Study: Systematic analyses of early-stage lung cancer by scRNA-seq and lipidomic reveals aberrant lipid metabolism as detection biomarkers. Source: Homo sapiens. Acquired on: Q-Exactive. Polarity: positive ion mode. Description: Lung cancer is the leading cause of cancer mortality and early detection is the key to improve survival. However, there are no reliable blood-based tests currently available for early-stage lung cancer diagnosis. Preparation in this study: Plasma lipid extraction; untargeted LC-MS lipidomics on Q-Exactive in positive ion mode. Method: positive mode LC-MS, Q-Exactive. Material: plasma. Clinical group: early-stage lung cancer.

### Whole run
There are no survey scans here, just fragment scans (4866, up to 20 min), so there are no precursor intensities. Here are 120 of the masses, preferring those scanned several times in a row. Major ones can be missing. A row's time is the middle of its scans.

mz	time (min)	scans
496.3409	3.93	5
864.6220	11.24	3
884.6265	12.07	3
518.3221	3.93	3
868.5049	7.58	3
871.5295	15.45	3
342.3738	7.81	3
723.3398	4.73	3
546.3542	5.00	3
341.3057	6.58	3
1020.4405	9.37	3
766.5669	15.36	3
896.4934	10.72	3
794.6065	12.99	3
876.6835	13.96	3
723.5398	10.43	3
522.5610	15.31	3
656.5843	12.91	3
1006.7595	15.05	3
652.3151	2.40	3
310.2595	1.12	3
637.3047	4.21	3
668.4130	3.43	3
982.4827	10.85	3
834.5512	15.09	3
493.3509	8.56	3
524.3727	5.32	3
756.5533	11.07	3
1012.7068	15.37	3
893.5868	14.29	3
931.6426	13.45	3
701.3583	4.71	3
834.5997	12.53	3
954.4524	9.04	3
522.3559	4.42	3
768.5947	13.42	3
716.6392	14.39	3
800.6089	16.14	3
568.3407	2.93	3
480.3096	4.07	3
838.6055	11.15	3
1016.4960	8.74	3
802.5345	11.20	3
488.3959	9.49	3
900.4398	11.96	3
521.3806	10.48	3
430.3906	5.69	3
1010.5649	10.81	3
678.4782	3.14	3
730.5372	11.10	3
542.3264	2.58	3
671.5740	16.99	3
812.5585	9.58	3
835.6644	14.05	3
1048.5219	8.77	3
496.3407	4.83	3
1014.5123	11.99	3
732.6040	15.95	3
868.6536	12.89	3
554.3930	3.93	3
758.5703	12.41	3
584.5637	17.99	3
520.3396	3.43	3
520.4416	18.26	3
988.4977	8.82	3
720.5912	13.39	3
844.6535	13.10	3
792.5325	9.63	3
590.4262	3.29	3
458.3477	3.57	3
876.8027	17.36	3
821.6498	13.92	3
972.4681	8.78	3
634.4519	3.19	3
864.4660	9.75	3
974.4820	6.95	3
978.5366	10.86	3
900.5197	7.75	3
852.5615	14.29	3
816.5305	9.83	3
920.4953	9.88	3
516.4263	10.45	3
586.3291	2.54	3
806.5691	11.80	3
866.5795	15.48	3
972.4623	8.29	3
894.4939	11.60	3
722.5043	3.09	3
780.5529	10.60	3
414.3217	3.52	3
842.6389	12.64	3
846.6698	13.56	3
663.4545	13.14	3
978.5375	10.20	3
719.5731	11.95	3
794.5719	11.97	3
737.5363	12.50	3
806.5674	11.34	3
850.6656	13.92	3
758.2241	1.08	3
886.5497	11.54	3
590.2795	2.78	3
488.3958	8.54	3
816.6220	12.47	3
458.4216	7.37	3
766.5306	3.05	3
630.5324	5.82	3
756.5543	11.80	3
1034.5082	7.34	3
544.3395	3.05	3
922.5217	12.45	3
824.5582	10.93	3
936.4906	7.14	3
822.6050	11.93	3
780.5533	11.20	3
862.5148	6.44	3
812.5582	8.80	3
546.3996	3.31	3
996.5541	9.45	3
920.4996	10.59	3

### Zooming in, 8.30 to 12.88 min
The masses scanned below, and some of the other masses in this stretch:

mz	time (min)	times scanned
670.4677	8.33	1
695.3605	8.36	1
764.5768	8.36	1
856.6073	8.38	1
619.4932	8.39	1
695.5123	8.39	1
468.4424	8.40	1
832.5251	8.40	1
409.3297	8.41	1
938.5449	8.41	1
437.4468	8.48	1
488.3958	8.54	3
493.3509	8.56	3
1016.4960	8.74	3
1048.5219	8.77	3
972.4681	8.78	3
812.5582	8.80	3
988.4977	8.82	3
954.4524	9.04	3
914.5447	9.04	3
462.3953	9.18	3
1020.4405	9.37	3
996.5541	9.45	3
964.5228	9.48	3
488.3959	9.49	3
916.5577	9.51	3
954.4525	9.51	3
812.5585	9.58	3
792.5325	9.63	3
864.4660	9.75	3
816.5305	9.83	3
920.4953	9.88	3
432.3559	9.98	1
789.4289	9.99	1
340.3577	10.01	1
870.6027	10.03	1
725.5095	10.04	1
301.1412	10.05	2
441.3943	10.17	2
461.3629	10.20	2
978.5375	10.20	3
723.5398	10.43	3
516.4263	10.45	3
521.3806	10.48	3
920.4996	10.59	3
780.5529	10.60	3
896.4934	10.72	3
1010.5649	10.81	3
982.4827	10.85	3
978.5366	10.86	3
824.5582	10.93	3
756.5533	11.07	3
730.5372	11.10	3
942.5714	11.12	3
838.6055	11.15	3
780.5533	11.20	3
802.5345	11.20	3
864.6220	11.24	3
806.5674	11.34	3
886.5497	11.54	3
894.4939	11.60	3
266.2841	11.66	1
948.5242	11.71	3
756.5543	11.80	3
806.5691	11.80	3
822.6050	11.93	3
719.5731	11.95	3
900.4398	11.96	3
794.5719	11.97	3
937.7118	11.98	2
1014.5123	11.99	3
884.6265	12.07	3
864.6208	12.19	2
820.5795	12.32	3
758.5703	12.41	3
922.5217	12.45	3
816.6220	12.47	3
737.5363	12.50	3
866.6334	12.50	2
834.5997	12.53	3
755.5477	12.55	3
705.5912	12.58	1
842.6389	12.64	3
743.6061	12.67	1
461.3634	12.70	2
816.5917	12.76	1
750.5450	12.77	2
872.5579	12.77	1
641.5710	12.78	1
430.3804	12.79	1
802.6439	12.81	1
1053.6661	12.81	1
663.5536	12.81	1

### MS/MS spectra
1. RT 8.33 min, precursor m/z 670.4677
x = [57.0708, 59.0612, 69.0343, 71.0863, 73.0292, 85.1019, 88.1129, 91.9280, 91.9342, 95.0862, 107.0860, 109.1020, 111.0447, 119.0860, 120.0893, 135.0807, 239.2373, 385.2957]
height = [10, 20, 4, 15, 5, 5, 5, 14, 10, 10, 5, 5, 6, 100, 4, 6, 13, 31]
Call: C40H64NO7+; most likely C40H60O7 as [M+NH4]+. No structure assigned.
Annotated peaks:
m/z 385.2957 C22H41O5+
m/z 239.2373 C16H31O+
m/z 135.0807 C9H11O+
m/z 119.0860 C9H11+
m/z 111.0447 C6H7O2+
m/z 109.1020 C8H13+
m/z 107.0860 C8H11+
m/z 95.0862 C7H11+
m/z 85.1019 C6H13+
m/z 73.0292 C3H5O2+
m/z 71.0863 C5H11+
m/z 69.0343 C4H5O+
m/z 57.0708 C4H9+

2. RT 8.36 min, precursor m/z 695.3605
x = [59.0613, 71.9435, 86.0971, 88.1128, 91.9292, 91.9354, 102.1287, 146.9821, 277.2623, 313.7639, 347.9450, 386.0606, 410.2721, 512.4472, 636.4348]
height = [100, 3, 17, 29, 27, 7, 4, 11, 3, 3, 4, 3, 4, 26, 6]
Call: Fragments with one fitting formula: 88.1128 C5H14N+, 86.0971 C5H12N+, 59.0613 C2H7N2+.

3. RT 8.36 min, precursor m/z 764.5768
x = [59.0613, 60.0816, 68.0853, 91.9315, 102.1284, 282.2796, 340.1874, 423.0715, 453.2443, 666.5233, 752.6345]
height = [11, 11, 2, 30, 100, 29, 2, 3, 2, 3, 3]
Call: Fragments with one fitting formula: 102.1284 C6H16N+, 60.0816 C3H10N+, 59.0613 C2H7N2+.

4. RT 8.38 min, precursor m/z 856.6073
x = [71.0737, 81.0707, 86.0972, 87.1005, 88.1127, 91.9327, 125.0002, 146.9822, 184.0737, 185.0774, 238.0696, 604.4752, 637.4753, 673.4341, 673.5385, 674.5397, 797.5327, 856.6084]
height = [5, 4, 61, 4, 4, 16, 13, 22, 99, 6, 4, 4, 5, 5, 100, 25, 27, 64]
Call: Best ion formula, uncertain: C45H88NNaO10P+. Another ion of the same compound would help confirm this.
Annotated peaks:
m/z 856.6084 C45H88NNaO10P+ precursor
m/z 797.5327 C42H79NaO10P+ loss of C3H9N
m/z 146.9822 C2H5NaO4P+
m/z 88.1127 C5H14N+
m/z 86.0972 C5H12N+
m/z 81.0707 C6H9+

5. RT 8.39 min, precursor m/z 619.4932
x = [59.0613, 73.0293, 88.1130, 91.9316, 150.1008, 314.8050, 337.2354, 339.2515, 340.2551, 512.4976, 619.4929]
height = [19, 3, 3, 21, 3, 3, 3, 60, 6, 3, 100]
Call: Fragments with one fitting formula: 88.1130 C5H14N+, 73.0293 C3H5O2+, 59.0613 C2H7N2+.

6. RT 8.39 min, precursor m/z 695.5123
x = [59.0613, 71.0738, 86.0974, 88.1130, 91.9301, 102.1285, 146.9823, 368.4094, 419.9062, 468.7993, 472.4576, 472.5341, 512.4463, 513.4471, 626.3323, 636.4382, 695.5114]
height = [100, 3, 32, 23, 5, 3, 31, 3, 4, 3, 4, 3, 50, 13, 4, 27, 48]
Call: C37H73N2NaO6P+; most likely C37H73N2O6P as [M+Na]+. No structure assigned.
Annotated peaks:
m/z 695.5114 C37H73N2NaO6P+ precursor
m/z 636.4382 C34H64NNaO6P+ loss of C3H9N
m/z 146.9823 C2H5NaO4P+
m/z 88.1130 C5H14N+
m/z 86.0974 C5H12N+
m/z 59.0613 C2H7N2+

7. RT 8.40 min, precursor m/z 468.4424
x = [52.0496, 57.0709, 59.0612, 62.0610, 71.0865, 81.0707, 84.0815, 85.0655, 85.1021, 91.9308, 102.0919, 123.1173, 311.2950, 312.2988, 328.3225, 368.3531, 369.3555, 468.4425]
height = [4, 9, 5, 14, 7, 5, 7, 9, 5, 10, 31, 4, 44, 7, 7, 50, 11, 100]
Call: Tentatively CCCCCCCCCCCCCCCCCC(=O)OCCN1C(C)(C)CC(O)CC1(C)C or a related isomer (C29H57NO3, [M+H]+).
Annotated peaks:
m/z 468.4425 C29H58NO3+ precursor
m/z 368.3531 C23H46NO2+
m/z 328.3225 C20H42NO2+
m/z 311.2950 C20H39O2+
m/z 123.1173 C9H15+
m/z 102.0919 C5H12NO+
m/z 85.1021 C6H13+
m/z 85.0655 C5H9O+
m/z 84.0815 C5H10N+
m/z 81.0707 C6H9+
m/z 71.0865 C5H11+
m/z 62.0610 C2H8NO+
m/z 57.0709 C4H9+

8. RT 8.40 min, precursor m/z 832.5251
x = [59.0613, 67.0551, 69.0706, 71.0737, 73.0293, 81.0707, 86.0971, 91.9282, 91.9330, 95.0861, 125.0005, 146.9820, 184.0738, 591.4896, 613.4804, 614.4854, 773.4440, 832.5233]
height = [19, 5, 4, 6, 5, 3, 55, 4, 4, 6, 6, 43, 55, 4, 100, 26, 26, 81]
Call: Fragments with one fitting formula: 95.0861 C7H11+, 86.0971 C5H12N+, 59.0613 C2H7N2+.

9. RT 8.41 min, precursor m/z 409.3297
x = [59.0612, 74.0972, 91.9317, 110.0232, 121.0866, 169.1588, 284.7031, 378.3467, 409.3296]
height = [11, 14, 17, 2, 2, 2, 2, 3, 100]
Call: Fragments with one fitting formula: 121.0866 C5H13O3+, 74.0972 C4H12N+, 59.0612 C2H7N2+.

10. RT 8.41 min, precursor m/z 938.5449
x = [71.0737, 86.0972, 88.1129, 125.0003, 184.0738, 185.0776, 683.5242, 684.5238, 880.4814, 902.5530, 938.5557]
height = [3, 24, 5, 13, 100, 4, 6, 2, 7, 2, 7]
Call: Fragments with one fitting formula: 88.1129 C5H14N+, 86.0972 C5H12N+.

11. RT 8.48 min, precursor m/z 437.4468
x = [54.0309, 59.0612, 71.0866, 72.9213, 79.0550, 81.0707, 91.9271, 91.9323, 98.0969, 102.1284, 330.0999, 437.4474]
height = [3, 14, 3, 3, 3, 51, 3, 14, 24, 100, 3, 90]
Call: C28H57N2O+; most likely C28H56N2O as [M+H]+. No structure assigned.
Annotated peaks:
m/z 437.4474 C28H57N2O+ precursor
m/z 102.1284 C6H16N+
m/z 98.0969 C6H12N+
m/z 81.0707 C6H9+
m/z 59.0612 C2H7N2+

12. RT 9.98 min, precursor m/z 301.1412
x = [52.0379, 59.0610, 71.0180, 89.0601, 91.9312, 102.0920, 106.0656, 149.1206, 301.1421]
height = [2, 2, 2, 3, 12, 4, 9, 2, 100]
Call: Fragments with one fitting formula: 106.0656 C7H8N+, 89.0601 C4H9O2+, 59.0610 C2H7N2+.

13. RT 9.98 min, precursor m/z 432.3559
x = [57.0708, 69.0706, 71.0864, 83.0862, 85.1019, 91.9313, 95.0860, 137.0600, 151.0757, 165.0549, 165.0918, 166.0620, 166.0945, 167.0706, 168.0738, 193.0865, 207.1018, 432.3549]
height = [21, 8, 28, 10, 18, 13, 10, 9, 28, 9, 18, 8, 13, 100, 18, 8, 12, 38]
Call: Fragments with one fitting formula: 95.0860 C7H11+, 85.1019 C6H13+, 83.0862 C6H11+, 71.0864 C5H11+, 69.0706 C5H9+, 57.0708 C4H9+.

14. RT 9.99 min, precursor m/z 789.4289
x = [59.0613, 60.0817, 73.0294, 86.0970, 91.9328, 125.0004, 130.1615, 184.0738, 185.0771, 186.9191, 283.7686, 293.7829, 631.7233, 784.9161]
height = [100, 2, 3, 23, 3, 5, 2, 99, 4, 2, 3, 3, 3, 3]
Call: Fragments with one fitting formula: 86.0970 C5H12N+, 59.0613 C2H7N2+.

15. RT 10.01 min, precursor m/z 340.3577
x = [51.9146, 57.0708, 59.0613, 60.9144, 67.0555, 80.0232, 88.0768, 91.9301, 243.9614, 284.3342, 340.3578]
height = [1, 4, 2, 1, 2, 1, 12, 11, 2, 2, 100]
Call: C22H46NO+; most likely C22H45NO as [M+H]+. No structure assigned.
Chance of each structure for C22H45NO [M+H]+:
Docosanamide, CCCCCCCCCCCCCCCCCCCCCC(N)=O: 0.06
N-octadecylbutanamide, CCCCCCCCCCCCCCCCCCNC(=O)CCC: 0.04
not listed: 0.90
Annotated peaks:
m/z 340.3578 C22H46NO+ precursor
m/z 284.3342 C19H42N+ loss of C3H4O
m/z 88.0768 C4H10NO+
m/z 67.0555 C5H7+
m/z 57.0708 C4H9+

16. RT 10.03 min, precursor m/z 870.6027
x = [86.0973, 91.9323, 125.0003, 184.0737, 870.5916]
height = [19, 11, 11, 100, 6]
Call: Best ion formula, uncertain: C51H85NO8P+. This scan alone may not settle the call.
Annotated peaks:
m/z 125.0003 C2H6O4P+
m/z 86.0973 C5H12N+

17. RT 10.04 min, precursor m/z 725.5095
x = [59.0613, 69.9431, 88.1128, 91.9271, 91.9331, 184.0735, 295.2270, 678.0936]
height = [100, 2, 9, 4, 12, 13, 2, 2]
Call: Fragments with one fitting formula: 88.1128 C5H14N+, 59.0613 C2H7N2+.

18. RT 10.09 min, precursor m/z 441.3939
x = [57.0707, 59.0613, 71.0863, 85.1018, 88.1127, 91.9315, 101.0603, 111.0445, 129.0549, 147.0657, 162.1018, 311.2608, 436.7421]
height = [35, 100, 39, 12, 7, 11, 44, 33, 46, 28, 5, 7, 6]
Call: C27H53O4+; most likely C27H52O4 as [M+H]+. No structure assigned. Class: Fatty Acyls.
Chance of each structure for C27H52O4 [M+H]+:
CCCCCCCCCCCCCOC(=O)CCCCC(=O)OCCCCCCCC (in silico): 0.14
not listed: 0.86
Annotated peaks:
m/z 311.2608 C19H35O3+
m/z 147.0657 C6H11O4+
m/z 129.0549 C6H9O3+
m/z 111.0445 C6H7O2+
m/z 101.0603 C5H9O2+
m/z 85.1018 C6H13+
m/z 71.0863 C5H11+
m/z 57.0707 C4H9+

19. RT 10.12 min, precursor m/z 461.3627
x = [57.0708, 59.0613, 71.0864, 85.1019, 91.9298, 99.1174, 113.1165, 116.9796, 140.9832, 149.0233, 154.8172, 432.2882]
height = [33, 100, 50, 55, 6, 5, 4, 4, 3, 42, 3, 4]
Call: Ion formula C29H49O4+; adduct and structure open.
Annotated peaks:
m/z 149.0233 C8H5O3+
m/z 99.1174 C7H15+
m/z 85.1019 C6H13+
m/z 71.0864 C5H11+
m/z 57.0708 C4H9+

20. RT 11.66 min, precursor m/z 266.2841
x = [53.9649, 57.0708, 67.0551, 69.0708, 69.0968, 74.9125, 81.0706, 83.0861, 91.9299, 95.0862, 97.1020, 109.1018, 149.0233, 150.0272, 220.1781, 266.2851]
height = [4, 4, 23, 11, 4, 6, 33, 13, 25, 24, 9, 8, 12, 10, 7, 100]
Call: Ion formula C18H36N+; adduct and structure open.
Annotated peaks:
m/z 266.2851 C18H36N+ precursor
m/z 109.1018 C8H13+
m/z 97.1020 C7H13+
m/z 95.0862 C7H11+
m/z 83.0861 C6H11+
m/z 81.0706 C6H9+
m/z 69.0708 C5H9+
m/z 67.0551 C5H7+
m/z 57.0708 C4H9+

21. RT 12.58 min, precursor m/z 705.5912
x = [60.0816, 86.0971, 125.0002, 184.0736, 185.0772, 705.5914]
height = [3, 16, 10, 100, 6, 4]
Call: Fragments are those of a sphingomyelin. Mass fits SM 34:0;O2, C39H81N2O6P, as [M+H]+.
Annotated peaks:
m/z 705.5914 C39H82N2O6P+ precursor
m/z 125.0002 C2H6O4P+
m/z 86.0971 C5H12N+

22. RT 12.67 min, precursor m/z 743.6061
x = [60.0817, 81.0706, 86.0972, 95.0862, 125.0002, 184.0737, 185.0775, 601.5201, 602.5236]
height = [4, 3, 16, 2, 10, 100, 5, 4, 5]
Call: [M+H]+ of SM 37:2;O2, C42H83N2O6P (rule-based lipid annotation).
Annotated peaks:
m/z 125.0002 C2H6O4P+
m/z 86.0972 C5H12N+

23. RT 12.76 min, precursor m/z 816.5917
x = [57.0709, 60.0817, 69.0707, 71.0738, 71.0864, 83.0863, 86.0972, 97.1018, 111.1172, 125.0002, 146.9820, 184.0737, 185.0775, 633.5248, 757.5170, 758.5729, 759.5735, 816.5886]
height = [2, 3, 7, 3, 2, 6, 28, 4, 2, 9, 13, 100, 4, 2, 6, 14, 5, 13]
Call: Best ion formula, uncertain: C46H84NNaO7P+.
Annotated peaks:
m/z 816.5886 C46H84NNaO7P+ precursor
m/z 757.5170 C43H75NaO7P+ loss of C3H9N
m/z 146.9820 C2H5NaO4P+
m/z 97.1018 C7H13+
m/z 86.0972 C5H12N+
m/z 83.0863 C6H11+
m/z 69.0707 C5H9+

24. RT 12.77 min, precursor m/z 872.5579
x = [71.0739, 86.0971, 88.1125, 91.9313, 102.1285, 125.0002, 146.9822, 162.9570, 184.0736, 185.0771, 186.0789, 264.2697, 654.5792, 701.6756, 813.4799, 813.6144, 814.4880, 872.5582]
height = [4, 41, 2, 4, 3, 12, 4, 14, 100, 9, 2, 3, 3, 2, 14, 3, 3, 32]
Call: Likely the lipid PC 40:6 (C48H84NO8P, [M+K]+). Another ion of the same compound would help confirm this.
Annotated peaks:
m/z 872.5582 C48H84KNO8P+ precursor
m/z 162.9570 C2H5KO4P+
m/z 86.0971 C5H12N+

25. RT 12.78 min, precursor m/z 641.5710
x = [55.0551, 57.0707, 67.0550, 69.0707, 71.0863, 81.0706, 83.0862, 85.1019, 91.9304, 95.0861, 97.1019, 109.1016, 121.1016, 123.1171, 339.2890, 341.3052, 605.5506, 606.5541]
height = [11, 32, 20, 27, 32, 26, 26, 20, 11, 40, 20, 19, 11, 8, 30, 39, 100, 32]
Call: Best ion formula, uncertain: C39H77O6+.
Annotated peaks:
m/z 605.5506 C39H73O4+ loss of 2 H2O
m/z 341.3052 C21H41O3+
m/z 339.2890 C21H39O3+
m/z 123.1171 C9H15+
m/z 121.1016 C9H13+
m/z 109.1016 C8H13+
m/z 97.1019 C7H13+
m/z 95.0861 C7H11+
m/z 85.1019 C6H13+
m/z 83.0862 C6H11+
m/z 81.0706 C6H9+
m/z 71.0863 C5H11+
m/z 69.0707 C5H9+
m/z 67.0550 C5H7+
m/z 57.0707 C4H9+
m/z 55.0551 C4H7+

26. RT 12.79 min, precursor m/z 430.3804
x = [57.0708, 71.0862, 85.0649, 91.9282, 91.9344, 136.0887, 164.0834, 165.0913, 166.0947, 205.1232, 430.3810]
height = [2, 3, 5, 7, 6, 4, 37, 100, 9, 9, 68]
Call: Tentative formulas, best first: C27H48N3O+ 0.53; C25H53NO2P+ 0.12. If right, neutral C27H47N3O, [M+H]+. Under C27H48N3O+: fragment formulas: 164.0834 C8H10N3O+, 85.0649 C5H9O+.

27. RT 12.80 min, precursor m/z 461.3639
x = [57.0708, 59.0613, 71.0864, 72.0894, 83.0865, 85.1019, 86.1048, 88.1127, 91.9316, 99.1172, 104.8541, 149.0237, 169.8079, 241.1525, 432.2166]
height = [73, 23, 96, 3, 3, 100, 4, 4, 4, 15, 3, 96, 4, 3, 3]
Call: Tentatively CC(C)CCCCCCCCOC(=O)c1ccccc1C(=O)OCCCCCCCC(C)C or a related isomer (C29H48O4, [M+H]+). Class: Benzene and substituted derivatives.
Chance of each structure for C29H48O4 [M+H]+:
CC(C)CCCCCCCCOC(=O)c1ccccc1C(=O)OCCCCCCCC(C)C: 0.11
1-O-decyl 2-O-undecyl benzene-1,2-dicarboxylate, CCCCCCCCCCCOC(=O)c1ccccc1C(=O)OCCCCCCCCCC: 0.08
CC(C)CCCCCCCCCCOC(=O)c1ccccc1C(=O)OCCCCCC(C)C: 0.05
1-O-decyl 2-O-(9-methyldecyl) benzene-1,2-dicarboxylate, CCCCCCCCCCOC(=O)c1ccccc1C(=O)OCCCCCCCCC(C)C: 0.04
2-O-(8-methylnonyl) 1-O-undecyl benzene-1,2-dicarboxylate, CCCCCCCCCCCOC(=O)c1ccccc1C(=O)OCCCCCCCC(C)C: 0.03
not listed: 0.69
Annotated peaks:
m/z 149.0237 C8H5O3+
m/z 99.1172 C7H15+
m/z 85.1019 C6H13+
m/z 71.0864 C5H11+
m/z 57.0708 C4H9+

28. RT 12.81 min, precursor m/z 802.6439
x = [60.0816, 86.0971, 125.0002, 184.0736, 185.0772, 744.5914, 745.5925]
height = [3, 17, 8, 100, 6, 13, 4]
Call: A weak lead: SM 39:3;O3, C44H85N2O7P, [M+NH4]+.
Annotated peaks:
m/z 744.5914 C42H83NO7P+ loss of C2H6N2
m/z 86.0971 C5H12N+

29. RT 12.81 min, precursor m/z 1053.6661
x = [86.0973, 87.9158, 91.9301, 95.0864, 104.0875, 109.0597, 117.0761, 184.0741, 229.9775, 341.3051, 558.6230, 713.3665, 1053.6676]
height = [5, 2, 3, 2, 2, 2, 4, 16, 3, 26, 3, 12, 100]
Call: Fragments with one fitting formula: 95.0864 C7H11+, 86.0973 C5H12N+.

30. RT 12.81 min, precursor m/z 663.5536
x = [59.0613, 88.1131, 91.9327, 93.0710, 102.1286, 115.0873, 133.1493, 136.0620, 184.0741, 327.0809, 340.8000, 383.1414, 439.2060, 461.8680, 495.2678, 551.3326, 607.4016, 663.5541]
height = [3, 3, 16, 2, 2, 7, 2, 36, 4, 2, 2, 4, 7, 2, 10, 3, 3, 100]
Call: Fragments with one fitting formula: 115.0873 C5H11N2O+, 102.1286 C6H16N+, 93.0710 C7H9+, 88.1131 C5H14N+, 59.0613 C2H7N2+.

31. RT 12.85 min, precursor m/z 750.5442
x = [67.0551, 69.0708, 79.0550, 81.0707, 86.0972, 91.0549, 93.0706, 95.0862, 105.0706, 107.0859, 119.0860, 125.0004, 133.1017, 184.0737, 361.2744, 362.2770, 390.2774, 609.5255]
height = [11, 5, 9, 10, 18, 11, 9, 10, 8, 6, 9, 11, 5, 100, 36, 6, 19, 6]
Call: Best ion formula, uncertain: C43H77NO7P+.
Annotated peaks:
m/z 390.2774 C20H41NO4P+
m/z 361.2744 C23H37O3+
m/z 133.1017 C10H13+
m/z 125.0004 C2H6O4P+
m/z 119.0860 C9H11+
m/z 107.0859 C8H11+
m/z 105.0706 C8H9+
m/z 95.0862 C7H11+
m/z 93.0706 C7H9+
m/z 91.0549 C7H7+
m/z 86.0972 C5H12N+
m/z 81.0707 C6H9+
m/z 79.0550 C6H7+
m/z 69.0708 C5H9+
m/z 67.0551 C5H7+

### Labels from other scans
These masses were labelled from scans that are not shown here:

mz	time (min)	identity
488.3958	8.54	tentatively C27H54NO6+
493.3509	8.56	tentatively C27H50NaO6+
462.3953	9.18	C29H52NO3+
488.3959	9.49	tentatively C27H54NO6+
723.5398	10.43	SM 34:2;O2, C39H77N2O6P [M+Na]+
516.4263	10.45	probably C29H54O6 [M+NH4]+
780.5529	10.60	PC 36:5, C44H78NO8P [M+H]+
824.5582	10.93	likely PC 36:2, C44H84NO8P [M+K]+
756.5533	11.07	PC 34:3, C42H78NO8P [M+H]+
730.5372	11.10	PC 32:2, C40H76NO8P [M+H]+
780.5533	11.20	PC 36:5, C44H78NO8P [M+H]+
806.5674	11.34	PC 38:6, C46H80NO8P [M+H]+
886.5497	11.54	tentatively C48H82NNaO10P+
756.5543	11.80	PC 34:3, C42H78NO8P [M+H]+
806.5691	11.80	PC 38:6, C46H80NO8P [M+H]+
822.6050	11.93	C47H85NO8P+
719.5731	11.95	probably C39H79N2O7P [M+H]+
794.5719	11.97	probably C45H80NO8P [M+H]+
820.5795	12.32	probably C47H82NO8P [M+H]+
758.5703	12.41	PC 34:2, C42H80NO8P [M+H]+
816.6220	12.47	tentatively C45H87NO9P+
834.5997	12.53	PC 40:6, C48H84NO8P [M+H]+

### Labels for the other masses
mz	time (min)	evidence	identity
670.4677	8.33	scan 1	probably C40H60O7 [M+NH4]+
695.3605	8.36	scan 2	unlabelled
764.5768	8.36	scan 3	unlabelled
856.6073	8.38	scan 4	tentatively C45H88NNaO10P+
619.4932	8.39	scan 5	unlabelled
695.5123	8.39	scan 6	probably C37H73N2O6P [M+Na]+
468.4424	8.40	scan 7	tentatively CCCCCCCCCCCCCCCCCC(=O)OCCN1C(C)(C)CC(O)CC1(C)C or an isomer, C29H57NO3 [M+H]+, usually a lab contaminant
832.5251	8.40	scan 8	unlabelled
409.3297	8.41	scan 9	unlabelled
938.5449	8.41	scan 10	unlabelled
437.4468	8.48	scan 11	probably C28H56N2O [M+H]+
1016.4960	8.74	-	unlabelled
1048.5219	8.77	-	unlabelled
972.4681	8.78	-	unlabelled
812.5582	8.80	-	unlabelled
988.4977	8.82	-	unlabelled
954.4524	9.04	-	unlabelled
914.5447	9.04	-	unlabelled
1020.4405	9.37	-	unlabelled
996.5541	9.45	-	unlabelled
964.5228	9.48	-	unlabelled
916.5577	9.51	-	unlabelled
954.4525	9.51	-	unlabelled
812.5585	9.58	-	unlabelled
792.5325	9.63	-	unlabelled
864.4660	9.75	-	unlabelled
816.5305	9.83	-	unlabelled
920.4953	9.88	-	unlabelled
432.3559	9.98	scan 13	unlabelled
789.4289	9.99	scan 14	unlabelled
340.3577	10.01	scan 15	probably C22H45NO [M+H]+
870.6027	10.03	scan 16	tentatively C51H85NO8P+
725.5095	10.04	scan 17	unlabelled
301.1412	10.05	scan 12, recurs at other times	unlabelled (perhaps background, or a peak's tail)
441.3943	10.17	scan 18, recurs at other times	probably C27H52O4 [M+H]+ (perhaps background, or a peak's tail)
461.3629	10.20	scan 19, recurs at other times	C29H49O4+ (perhaps background, or a peak's tail)
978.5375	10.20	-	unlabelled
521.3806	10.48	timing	probably [M+Na]+ of the molecule that gives 516.4263 (C29H54O6)
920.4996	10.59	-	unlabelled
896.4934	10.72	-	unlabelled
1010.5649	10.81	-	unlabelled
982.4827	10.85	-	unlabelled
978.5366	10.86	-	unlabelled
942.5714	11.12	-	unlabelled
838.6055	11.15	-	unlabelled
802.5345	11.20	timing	probably [M+Na]+ of the molecule that gives 780.5533 (PC 36:5)
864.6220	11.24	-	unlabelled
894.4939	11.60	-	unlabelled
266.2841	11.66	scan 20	C18H36N+
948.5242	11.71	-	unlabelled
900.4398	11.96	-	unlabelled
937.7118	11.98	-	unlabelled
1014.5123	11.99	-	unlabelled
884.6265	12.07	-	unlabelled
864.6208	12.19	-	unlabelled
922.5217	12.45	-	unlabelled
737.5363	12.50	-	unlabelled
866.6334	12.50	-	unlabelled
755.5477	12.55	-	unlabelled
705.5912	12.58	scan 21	SM 34:0;O2, C39H81N2O6P [M+H]+
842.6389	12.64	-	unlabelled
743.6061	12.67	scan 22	SM 37:2;O2, C42H83N2O6P [M+H]+
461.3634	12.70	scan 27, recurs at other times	tentatively CC(C)CCCCCCCCOC(=O)c1ccccc1C(=O)OCCCCCCCC(C)C or an isomer, C29H48O4 [M+H]+, usually a lab contaminant (perhaps background, or a peak's tail)
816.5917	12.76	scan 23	tentatively C46H84NNaO7P+
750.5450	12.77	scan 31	tentatively C43H77NO7P+
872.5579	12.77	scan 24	likely PC 40:6, C48H84NO8P [M+K]+
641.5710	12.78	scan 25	tentatively C39H77O6+
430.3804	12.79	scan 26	unlabelled
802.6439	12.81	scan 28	tentatively SM 39:3;O3, C44H85N2O7P [M+NH4]+
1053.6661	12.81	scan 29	unlabelled
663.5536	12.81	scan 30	unlabelled

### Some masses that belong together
- At 10.45 min, 2 masses probably come from one molecule, C29H54O6: 516.4263 [M+NH4]+ and 521.3806 [M+Na]+.
- At 11.20 min, 2 masses probably come from one molecule, PC 36:5 (C44H78NO8P): 780.5533 [M+H]+ and 802.5345 [M+Na]+.